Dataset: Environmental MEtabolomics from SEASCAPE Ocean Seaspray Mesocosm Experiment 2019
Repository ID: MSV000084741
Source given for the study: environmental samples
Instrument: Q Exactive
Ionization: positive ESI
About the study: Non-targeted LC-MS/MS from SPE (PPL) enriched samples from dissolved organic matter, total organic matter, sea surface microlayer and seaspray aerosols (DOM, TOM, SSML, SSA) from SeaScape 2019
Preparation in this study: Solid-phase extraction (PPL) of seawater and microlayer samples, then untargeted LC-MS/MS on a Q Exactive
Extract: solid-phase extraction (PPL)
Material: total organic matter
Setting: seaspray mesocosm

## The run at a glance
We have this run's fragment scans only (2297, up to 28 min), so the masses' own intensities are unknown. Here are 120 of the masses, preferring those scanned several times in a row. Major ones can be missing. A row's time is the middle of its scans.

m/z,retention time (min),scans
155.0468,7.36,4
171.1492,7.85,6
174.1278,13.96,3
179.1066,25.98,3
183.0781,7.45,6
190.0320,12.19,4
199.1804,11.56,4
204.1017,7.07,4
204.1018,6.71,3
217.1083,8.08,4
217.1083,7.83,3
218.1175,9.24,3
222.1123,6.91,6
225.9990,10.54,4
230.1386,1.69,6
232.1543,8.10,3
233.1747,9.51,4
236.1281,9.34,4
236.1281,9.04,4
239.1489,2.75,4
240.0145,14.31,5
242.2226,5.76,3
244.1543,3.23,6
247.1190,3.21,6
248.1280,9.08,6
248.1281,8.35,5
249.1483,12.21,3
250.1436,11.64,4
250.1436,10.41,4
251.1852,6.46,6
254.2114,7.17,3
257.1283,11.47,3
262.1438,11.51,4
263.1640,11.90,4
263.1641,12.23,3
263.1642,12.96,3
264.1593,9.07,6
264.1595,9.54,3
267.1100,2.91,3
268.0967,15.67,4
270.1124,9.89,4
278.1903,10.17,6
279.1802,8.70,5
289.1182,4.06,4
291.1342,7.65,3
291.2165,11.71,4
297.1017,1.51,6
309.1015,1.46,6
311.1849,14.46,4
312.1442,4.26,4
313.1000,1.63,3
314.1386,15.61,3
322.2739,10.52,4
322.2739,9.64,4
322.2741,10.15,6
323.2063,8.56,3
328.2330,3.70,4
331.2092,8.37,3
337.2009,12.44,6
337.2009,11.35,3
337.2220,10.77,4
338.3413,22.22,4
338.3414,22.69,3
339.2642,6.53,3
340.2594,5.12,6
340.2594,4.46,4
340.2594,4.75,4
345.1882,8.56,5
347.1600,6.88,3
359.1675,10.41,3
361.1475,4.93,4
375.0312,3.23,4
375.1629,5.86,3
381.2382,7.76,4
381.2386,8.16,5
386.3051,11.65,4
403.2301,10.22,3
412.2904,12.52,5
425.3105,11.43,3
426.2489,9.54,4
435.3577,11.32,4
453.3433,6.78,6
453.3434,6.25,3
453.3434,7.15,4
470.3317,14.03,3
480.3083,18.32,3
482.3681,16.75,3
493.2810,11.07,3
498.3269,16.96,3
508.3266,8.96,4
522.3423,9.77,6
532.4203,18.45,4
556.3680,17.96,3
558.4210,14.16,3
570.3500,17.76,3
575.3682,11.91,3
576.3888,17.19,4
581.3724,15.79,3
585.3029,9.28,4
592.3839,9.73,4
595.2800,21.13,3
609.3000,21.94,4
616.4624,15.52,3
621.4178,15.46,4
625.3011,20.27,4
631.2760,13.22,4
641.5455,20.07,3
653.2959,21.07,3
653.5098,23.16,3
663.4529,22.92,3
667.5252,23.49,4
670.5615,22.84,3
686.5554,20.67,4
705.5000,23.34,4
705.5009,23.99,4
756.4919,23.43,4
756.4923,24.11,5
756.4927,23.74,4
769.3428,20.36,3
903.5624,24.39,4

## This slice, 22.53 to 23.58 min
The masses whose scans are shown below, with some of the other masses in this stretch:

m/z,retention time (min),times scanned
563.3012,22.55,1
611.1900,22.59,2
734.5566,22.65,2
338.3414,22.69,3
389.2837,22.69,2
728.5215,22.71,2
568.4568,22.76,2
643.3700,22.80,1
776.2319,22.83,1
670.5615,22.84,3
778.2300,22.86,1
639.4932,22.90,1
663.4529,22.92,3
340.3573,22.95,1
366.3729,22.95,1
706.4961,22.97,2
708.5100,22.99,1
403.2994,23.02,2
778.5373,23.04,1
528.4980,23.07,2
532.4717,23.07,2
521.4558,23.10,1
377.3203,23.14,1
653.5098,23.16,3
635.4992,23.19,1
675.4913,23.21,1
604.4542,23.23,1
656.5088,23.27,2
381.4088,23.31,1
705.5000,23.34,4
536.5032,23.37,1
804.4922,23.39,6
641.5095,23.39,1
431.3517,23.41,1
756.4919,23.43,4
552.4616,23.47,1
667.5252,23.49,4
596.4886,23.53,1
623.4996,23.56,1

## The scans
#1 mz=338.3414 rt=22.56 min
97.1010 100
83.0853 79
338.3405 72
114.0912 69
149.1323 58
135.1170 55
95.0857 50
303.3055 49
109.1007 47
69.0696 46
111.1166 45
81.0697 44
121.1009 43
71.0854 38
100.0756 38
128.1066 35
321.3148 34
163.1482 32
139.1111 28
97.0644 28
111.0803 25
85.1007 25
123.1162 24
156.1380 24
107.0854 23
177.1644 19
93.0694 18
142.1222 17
C22H44NO+; most likely C22H43NO as [M+H]+. No structure assigned.
Fragment ions:
- 69.0696: C5H9+
- 71.0854: C5H11+
- 81.0697: C6H9+
- 83.0853: C6H11+
- 85.1007: C6H13+
- 93.0694: C7H9+
- 95.0857: C7H11+
- 97.0644: C6H9O+
- 97.1010: C7H13+
- 100.0756: C5H10NO+
- 107.0854: C8H11+
- 109.1007: C8H13+
- 111.0803: C7H11O+
- 111.1166: C8H15+
- 114.0912: C6H12NO+
- 121.1009: C9H13+
- 123.1162: C9H15+
- 128.1066: C7H14NO+
- 135.1170: C10H15+
- 139.1111: C9H15O+ (loss of C13H29N)
- 142.1222: C8H16NO+ (loss of C14H28)
- 149.1323: C11H17+
- 156.1380: C9H18NO+ (loss of C13H26)
- 163.1482: C12H19+
- 177.1644: C13H21+
- 303.3055: C22H39+ (loss of H2O + NH3)
- 321.3148: C22H41O+ (loss of NH3)
- 338.3405: C22H44NO+ precursor

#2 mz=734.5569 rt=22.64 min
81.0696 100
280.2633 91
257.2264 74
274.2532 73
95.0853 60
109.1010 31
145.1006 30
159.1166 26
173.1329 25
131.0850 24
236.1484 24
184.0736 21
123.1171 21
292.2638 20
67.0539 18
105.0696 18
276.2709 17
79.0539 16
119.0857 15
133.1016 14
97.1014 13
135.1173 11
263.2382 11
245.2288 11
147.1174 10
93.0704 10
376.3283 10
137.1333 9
Likely the lipid HexCer 37:4;O3 (C43H77NO9, [M+H-H2O]+).
Fragment ions:
- 67.0539: C5H7+
- 79.0539: C6H7+
- 81.0696: C6H9+
- 93.0704: C7H9+
- 95.0853: C7H11+
- 97.1014: C7H13+
- 105.0696: C8H9+
- 109.1010: C8H13+
- 119.0857: C9H11+
- 123.1171: C9H15+
- 131.0850: C10H11+
- 133.1016: C10H13+
- 135.1173: C10H15+
- 137.1333: C10H17+
- 145.1006: C11H13+
- 147.1174: C11H15+
- 159.1166: C12H15+
- 173.1329: C13H17+
- 236.1484: C10H22NO5+
- 257.2264: C19H29+
- 274.2532: C19H32N+
- 280.2633: C18H34NO+
- 292.2638: C19H34NO+

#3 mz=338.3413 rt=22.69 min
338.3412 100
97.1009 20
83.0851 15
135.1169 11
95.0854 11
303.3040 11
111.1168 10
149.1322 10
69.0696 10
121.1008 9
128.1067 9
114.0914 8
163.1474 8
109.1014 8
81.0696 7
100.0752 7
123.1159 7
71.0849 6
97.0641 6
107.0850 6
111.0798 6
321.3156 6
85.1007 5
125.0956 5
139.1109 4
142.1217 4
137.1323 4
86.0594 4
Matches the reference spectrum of FA 22:1 amide: C22H43NO, ion [M+H]+.
Fragment ions:
- 69.0696: C5H9+
- 71.0849: C5H11+
- 81.0696: C6H9+
- 83.0851: C6H11+
- 85.1007: C6H13+
- 86.0594: C4H8NO+
- 95.0854: C7H11+
- 97.0641: C6H9O+
- 97.1009: C7H13+
- 100.0752: C5H10NO+
- 107.0850: C8H11+
- 109.1014: C8H13+
- 111.0798: C7H11O+
- 111.1168: C8H15+
- 114.0914: C6H12NO+
- 121.1008: C9H13+
- 123.1159: C9H15+
- 125.0956: C8H13O+
- 128.1067: C7H14NO+
- 135.1169: C10H15+
- 137.1323: C10H17+
- 139.1109: C9H15O+ (loss of C13H29N)
- 142.1217: C8H16NO+ (loss of C14H28)
- 149.1322: C11H17+
- 163.1474: C12H19+
- 303.3040: C22H39+ (loss of H2O + NH3)
- 321.3156: C22H41O+ (loss of NH3)
- 338.3412: C22H44NO+ precursor

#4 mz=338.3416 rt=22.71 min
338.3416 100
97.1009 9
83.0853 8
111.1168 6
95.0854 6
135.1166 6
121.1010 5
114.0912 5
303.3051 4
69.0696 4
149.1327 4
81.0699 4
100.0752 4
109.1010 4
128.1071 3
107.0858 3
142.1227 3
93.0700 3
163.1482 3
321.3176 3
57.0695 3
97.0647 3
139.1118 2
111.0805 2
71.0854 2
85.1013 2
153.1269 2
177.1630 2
Tentatively the lipid FA 22:1 amide (C22H43NO, [M+H]+).
Fragment ions:
- 57.0695: C4H9+
- 69.0696: C5H9+
- 71.0854: C5H11+
- 81.0699: C6H9+
- 83.0853: C6H11+
- 85.1013: C6H13+
- 93.0700: C7H9+
- 95.0854: C7H11+
- 97.0647: C6H9O+
- 97.1009: C7H13+
- 100.0752: C5H10NO+
- 107.0858: C8H11+
- 109.1010: C8H13+
- 111.0805: C7H11O+
- 111.1168: C8H15+
- 114.0912: C6H12NO+
- 121.1010: C9H13+
- 128.1071: C7H14NO+
- 135.1166: C10H15+
- 139.1118: C9H15O+ (loss of C13H29N)
- 142.1227: C8H16NO+ (loss of C14H28)
- 149.1327: C11H17+
- 153.1269: C10H17O+ (loss of C12H27N)
- 163.1482: C12H19+
- 177.1630: C13H21+
- 303.3051: C22H39+ (loss of H2O + NH3)
- 338.3416: C22H44NO+ precursor

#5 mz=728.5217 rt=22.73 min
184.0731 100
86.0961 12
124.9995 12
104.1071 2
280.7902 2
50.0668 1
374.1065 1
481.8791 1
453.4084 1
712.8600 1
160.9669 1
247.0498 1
[M+H]+ of PC 32:3, C40H74NO8P (rule-based lipid annotation).
Fragment ions:
- 86.0961: C5H12N+
- 124.9995: C2H6O4P+
- 184.0731: C5H15NO4P+

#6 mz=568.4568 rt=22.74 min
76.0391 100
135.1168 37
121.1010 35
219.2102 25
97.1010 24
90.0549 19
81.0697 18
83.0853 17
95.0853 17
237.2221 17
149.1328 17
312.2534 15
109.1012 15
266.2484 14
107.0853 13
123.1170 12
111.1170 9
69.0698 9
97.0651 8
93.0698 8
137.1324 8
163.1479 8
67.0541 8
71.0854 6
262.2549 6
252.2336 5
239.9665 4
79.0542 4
Ion formula C33H62NO6+; adduct and structure open.
Fragment ions:
- 67.0541: C5H7+
- 69.0698: C5H9+
- 71.0854: C5H11+
- 76.0391: C2H6NO2+
- 81.0697: C6H9+
- 83.0853: C6H11+
- 90.0549: C3H8NO2+
- 93.0698: C7H9+
- 95.0853: C7H11+
- 97.0651: C6H9O+
- 97.1010: C7H13+
- 107.0853: C8H11+
- 109.1012: C8H13+
- 111.1170: C8H15+
- 121.1010: C9H13+
- 123.1170: C9H15+
- 135.1168: C10H15+
- 137.1324: C10H17+
- 149.1328: C11H17+
- 163.1479: C12H19+
- 219.2102: C16H27+
- 266.2484: C17H32NO+
- 312.2534: C18H34NO3+

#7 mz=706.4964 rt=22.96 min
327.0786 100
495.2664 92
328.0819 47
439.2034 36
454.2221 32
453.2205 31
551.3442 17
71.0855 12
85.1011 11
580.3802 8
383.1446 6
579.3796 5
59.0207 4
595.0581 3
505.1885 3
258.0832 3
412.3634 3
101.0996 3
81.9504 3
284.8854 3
Low-mass fragments fit 85.1011 C6H13+, 71.0855 C5H11+.

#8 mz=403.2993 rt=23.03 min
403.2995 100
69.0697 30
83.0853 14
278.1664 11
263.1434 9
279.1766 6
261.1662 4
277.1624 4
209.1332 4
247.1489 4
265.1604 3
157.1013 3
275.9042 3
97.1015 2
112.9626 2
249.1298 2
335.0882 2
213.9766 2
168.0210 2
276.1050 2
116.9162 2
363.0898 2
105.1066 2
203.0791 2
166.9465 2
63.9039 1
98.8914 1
Ranked ion formulas (unconfirmed): C29H39O+, score 0.62. If C29H39O+: assigned ions: 263.1434 C19H19O+, 247.1489 C19H19+, 209.1332 C16H17+, 157.1013 C12H13+, 97.1015 C7H13+, 83.0853 C6H11+, 69.0697 C5H9+.

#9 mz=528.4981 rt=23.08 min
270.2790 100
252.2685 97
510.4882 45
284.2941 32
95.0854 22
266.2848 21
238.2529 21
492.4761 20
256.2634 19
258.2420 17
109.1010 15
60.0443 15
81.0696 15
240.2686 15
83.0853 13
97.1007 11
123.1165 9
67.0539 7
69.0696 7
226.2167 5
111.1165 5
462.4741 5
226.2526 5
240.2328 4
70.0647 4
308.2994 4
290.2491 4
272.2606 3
C32H66NO4+; most likely C32H65NO4 as [M+H]+. No structure assigned.
Fragment ions:
- 60.0443: C2H6NO+
- 67.0539: C5H7+
- 69.0696: C5H9+
- 81.0696: C6H9+
- 83.0853: C6H11+
- 95.0854: C7H11+
- 97.1007: C7H13+
- 109.1010: C8H13+
- 111.1165: C8H15+
- 123.1165: C9H15+
- 226.2167: C14H28NO+
- 226.2526: C15H32N+
- 238.2529: C16H32N+
- 240.2686: C16H34N+
- 252.2685: C17H34N+
- 256.2634: C16H34NO+
- 258.2420: C15H32NO2+
- 266.2848: C18H36N+
- 270.2790: C17H36NO+
- 284.2941: C18H38NO+
- 492.4761: C32H62NO2+ (loss of 2 H2O)
- 510.4882: C32H64NO3+ (loss of H2O)

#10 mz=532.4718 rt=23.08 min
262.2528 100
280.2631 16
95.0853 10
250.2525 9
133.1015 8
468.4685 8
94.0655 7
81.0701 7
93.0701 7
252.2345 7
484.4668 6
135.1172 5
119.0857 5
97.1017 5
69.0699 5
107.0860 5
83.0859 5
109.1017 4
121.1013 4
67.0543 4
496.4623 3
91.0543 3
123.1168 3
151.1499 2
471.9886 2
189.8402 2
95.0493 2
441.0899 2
Tentatively the lipid Cer 34:4;O2 (C34H61NO3, [M+H]+).
Fragment ions:
- 69.0699: C5H9+
- 81.0701: C6H9+
- 83.0859: C6H11+
- 93.0701: C7H9+
- 94.0655: C6H8N+
- 95.0853: C7H11+
- 97.1017: C7H13+
- 107.0860: C8H11+
- 109.1017: C8H13+
- 119.0857: C9H11+
- 121.1013: C9H13+
- 133.1015: C10H13+
- 135.1172: C10H15+
- 250.2525: C17H32N+
- 262.2528: C18H32N+
- 280.2631: C18H34NO+

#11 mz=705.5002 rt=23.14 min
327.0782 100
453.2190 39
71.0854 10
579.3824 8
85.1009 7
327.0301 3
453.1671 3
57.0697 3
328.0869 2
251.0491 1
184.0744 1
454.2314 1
Ion formula probably C45H70O4P+.
Possible structures for C45H69O4P [M+H]+ (probability):
- 9% tris(2-nonylphenyl) phosphate, CCCCCCCCCc1ccccc1OP(=O)(Oc1ccccc1CCCCCCCCC)Oc1ccccc1CCCCCCCCC
- 7% tris[2-(7-methyloctyl)phenyl] phosphate, CC(C)CCCCCCc1ccccc1OP(=O)(Oc1ccccc1CCCCCCC(C)C)Oc1ccccc1CCCCCCC(C)C
- 7% tris(4-nonylphenyl) phosphate, CCCCCCCCCc1ccc(OP(=O)(Oc2ccc(CCCCCCCCC)cc2)Oc2ccc(CCCCCCCCC)cc2)cc1
- 4% CCCCCCC(C)(C)c1ccc(OP(=O)(Oc2ccc(C(C)(C)CCCCCC)cc2)Oc2ccc(C(C)(C)CCCCCC)cc2)cc1 (in silico)
- 73% something else
Fragment ions:
- 71.0854: C5H11+
- 85.1009: C6H13+
- 327.0782: C18H16O4P+
- 453.2190: C27H34O4P+

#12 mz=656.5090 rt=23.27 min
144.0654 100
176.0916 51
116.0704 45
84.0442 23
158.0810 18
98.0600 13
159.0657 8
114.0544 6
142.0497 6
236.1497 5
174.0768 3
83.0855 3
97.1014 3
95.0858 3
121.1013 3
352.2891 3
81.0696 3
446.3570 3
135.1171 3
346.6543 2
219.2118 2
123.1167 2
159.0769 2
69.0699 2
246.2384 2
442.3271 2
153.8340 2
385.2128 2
Ranked ion formulas (unconfirmed): C37H70NO8+, score 0.82. If C37H70NO8+: fragment formulas: 236.1497 C10H22NO5+, 176.0916 C7H14NO4+, 159.0657 C7H11O4+, 158.0810 C7H12NO3+, 144.0654 C6H10NO3+, 142.0497 C6H8NO3+, 116.0704 C5H10NO2+, 114.0544 C5H8NO2+, 98.0600 C5H8NO+, 84.0442 C4H6NO+.

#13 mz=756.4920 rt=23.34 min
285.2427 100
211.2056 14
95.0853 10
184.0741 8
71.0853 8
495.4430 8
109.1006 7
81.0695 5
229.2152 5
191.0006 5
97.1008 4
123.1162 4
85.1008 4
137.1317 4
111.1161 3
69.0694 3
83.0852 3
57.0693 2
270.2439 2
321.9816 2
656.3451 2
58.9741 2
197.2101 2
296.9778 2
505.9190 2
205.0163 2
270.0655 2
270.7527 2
Likely the lipid SQDG 28:0 (C37H70O12S, [M+NH4]+).
Fragment ions:
- 71.0853: C5H11+
- 81.0695: C6H9+
- 95.0853: C7H11+
- 97.1008: C7H13+
- 109.1006: C8H13+
- 123.1162: C9H15+
- 191.0006: C6H7O5S+
- 211.2056: C14H27O+
- 229.2152: C14H29O2+
- 285.2427: C17H33O3+

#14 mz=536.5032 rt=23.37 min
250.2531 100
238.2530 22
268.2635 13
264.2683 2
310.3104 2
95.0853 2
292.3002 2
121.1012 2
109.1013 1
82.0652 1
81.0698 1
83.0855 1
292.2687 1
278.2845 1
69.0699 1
C34H66NO3+; most likely C34H67NO4 as [M+H-H2O]+. No structure assigned.
Fragment ions:
- 238.2530: C16H32N+
- 250.2531: C17H32N+
- 268.2635: C17H34NO+

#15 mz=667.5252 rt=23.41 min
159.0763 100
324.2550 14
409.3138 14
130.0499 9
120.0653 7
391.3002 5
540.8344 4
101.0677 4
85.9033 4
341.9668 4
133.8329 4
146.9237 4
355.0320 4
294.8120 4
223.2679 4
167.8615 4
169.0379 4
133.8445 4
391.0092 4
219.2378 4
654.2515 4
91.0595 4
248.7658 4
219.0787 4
C38H71N2O7+; most likely C38H70N2O7 as [M+H]+. No structure assigned. This ion alone may not settle the call.
Fragment ions:
- 120.0653: C4H10NO3+
- 130.0499: C5H8NO3+
- 159.0763: C6H11N2O3+
- 324.2550: C22H32N2+•

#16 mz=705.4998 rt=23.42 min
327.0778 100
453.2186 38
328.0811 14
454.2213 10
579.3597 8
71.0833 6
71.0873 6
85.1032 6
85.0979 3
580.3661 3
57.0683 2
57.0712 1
Ion formula probably C45H70O4P+.
Possible structures for C45H69O4P [M+H]+ (probability):
- 9% tris(2-nonylphenyl) phosphate, CCCCCCCCCc1ccccc1OP(=O)(Oc1ccccc1CCCCCCCCC)Oc1ccccc1CCCCCCCCC
- 7% tris[2-(7-methyloctyl)phenyl] phosphate, CC(C)CCCCCCc1ccccc1OP(=O)(Oc1ccccc1CCCCCCC(C)C)Oc1ccccc1CCCCCCC(C)C
- 7% tris(4-nonylphenyl) phosphate, CCCCCCCCCc1ccc(OP(=O)(Oc2ccc(CCCCCCCCC)cc2)Oc2ccc(CCCCCCCCC)cc2)cc1
- 4% CCCCCCC(C)(C)c1ccc(OP(=O)(Oc2ccc(C(C)(C)CCCCCC)cc2)Oc2ccc(C(C)(C)CCCCCC)cc2)cc1 (in silico)
- 73% something else
Fragment ions:
- 327.0778: C18H16O4P+
- 453.2186: C27H34O4P+
- 579.3597: C36H52O4P+ (loss of C9H18)

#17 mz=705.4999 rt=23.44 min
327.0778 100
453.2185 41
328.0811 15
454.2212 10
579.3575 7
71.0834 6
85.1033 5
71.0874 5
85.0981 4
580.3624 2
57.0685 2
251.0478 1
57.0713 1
Ion formula probably C45H70O4P+.
Possible structures for C45H69O4P [M+H]+ (probability):
- 9% tris(2-nonylphenyl) phosphate, CCCCCCCCCc1ccccc1OP(=O)(Oc1ccccc1CCCCCCCCC)Oc1ccccc1CCCCCCCCC
- 7% tris[2-(7-methyloctyl)phenyl] phosphate, CC(C)CCCCCCc1ccccc1OP(=O)(Oc1ccccc1CCCCCCC(C)C)Oc1ccccc1CCCCCCC(C)C
- 7% tris(4-nonylphenyl) phosphate, CCCCCCCCCc1ccc(OP(=O)(Oc2ccc(CCCCCCCCC)cc2)Oc2ccc(CCCCCCCCC)cc2)cc1
- 4% CCCCCCC(C)(C)c1ccc(OP(=O)(Oc2ccc(C(C)(C)CCCCCC)cc2)Oc2ccc(C(C)(C)CCCCCC)cc2)cc1 (in silico)
- 73% something else
Fragment ions:
- 327.0778: C18H16O4P+
- 453.2185: C27H34O4P+
- 579.3575: C36H52O4P+ (loss of C9H18)

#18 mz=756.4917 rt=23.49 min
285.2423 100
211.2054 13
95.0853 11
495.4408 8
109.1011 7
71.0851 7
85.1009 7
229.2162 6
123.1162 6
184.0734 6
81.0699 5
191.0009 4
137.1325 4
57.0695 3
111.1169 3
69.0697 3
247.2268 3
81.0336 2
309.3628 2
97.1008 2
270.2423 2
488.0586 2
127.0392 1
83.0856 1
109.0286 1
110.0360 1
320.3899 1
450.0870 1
Likely the lipid SQDG 28:0 (C37H70O12S, [M+NH4]+).
Fragment ions:
- 71.0851: C5H11+
- 81.0699: C6H9+
- 85.1009: C6H13+
- 95.0853: C7H11+
- 109.1011: C8H13+
- 123.1162: C9H15+
- 191.0009: C6H7O5S+
- 211.2054: C14H27O+
- 229.2162: C14H29O2+
- 285.2423: C17H33O3+
- 495.4408: C31H59O4+

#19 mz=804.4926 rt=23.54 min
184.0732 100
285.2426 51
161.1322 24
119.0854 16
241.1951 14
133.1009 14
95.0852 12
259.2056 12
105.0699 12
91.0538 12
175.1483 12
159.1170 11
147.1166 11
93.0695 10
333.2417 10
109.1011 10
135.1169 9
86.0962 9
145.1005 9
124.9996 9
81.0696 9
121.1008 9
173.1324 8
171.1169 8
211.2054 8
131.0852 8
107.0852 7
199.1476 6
Low-mass fragments fit 173.1324 C13H17+, 171.1169 C13H15+, 161.1322 C12H17+, 159.1170 C12H15+, 147.1166 C11H15+, 145.1005 C11H13+, 135.1169 C10H15+, 133.1009 C10H13+, 131.0852 C10H11+, 121.1008 C9H13+, 119.0854 C9H11+, 109.1011 C8H13+, 107.0852 C8H11+, 105.0699 C8H9+, 95.0852 C7H11+, 93.0695 C7H9+, 91.0538 C7H7+, 86.0962 C5H12N+, 81.0696 C6H9+.

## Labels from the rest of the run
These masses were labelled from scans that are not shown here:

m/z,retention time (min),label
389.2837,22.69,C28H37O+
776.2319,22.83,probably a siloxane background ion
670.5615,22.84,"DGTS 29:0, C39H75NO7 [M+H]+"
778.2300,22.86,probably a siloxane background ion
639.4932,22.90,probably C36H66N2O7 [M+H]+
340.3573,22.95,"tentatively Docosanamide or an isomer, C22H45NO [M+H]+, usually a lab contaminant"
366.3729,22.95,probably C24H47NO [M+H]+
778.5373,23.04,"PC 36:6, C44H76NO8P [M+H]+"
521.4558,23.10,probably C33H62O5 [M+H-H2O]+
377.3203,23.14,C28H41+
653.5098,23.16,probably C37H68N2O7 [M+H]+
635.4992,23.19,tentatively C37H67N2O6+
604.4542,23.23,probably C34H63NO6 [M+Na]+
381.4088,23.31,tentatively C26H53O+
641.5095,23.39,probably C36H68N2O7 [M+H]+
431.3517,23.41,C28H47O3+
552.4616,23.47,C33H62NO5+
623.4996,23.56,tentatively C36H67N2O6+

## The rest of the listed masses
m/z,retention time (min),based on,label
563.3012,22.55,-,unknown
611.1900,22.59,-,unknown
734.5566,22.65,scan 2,"likely HexCer 37:4;O3, C43H77NO9 [M+H-H2O]+"
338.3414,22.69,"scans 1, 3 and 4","putatively FA 22:1 amide, C22H43NO [M+H]+, usually a lab contaminant"
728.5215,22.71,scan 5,"PC 32:3, C40H74NO8P [M+H]+"
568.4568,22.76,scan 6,C33H62NO6+
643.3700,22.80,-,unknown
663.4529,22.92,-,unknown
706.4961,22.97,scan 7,unknown
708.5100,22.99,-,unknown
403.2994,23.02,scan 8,unknown
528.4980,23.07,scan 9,probably C32H65NO4 [M+H]+
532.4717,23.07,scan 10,"tentatively Cer 34:4;O2, C34H61NO3 [M+H]+"
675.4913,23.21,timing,probably [M+Na]+ of the molecule that gives 653.5098 (C37H68N2O7)
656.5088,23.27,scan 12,unknown
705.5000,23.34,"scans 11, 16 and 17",tentatively C45H70O4P+
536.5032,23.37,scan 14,probably C34H67NO4 [M+H-H2O]+
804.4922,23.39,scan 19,unknown
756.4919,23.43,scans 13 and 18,"likely SQDG 28:0, C37H70O12S [M+NH4]+"
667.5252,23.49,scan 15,probably C38H70N2O7 [M+H]+
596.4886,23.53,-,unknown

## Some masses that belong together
- At 23.16 min, 2 masses probably come from one molecule, C37H68N2O7: 653.5098 [M+H]+ and 675.4913 [M+Na]+.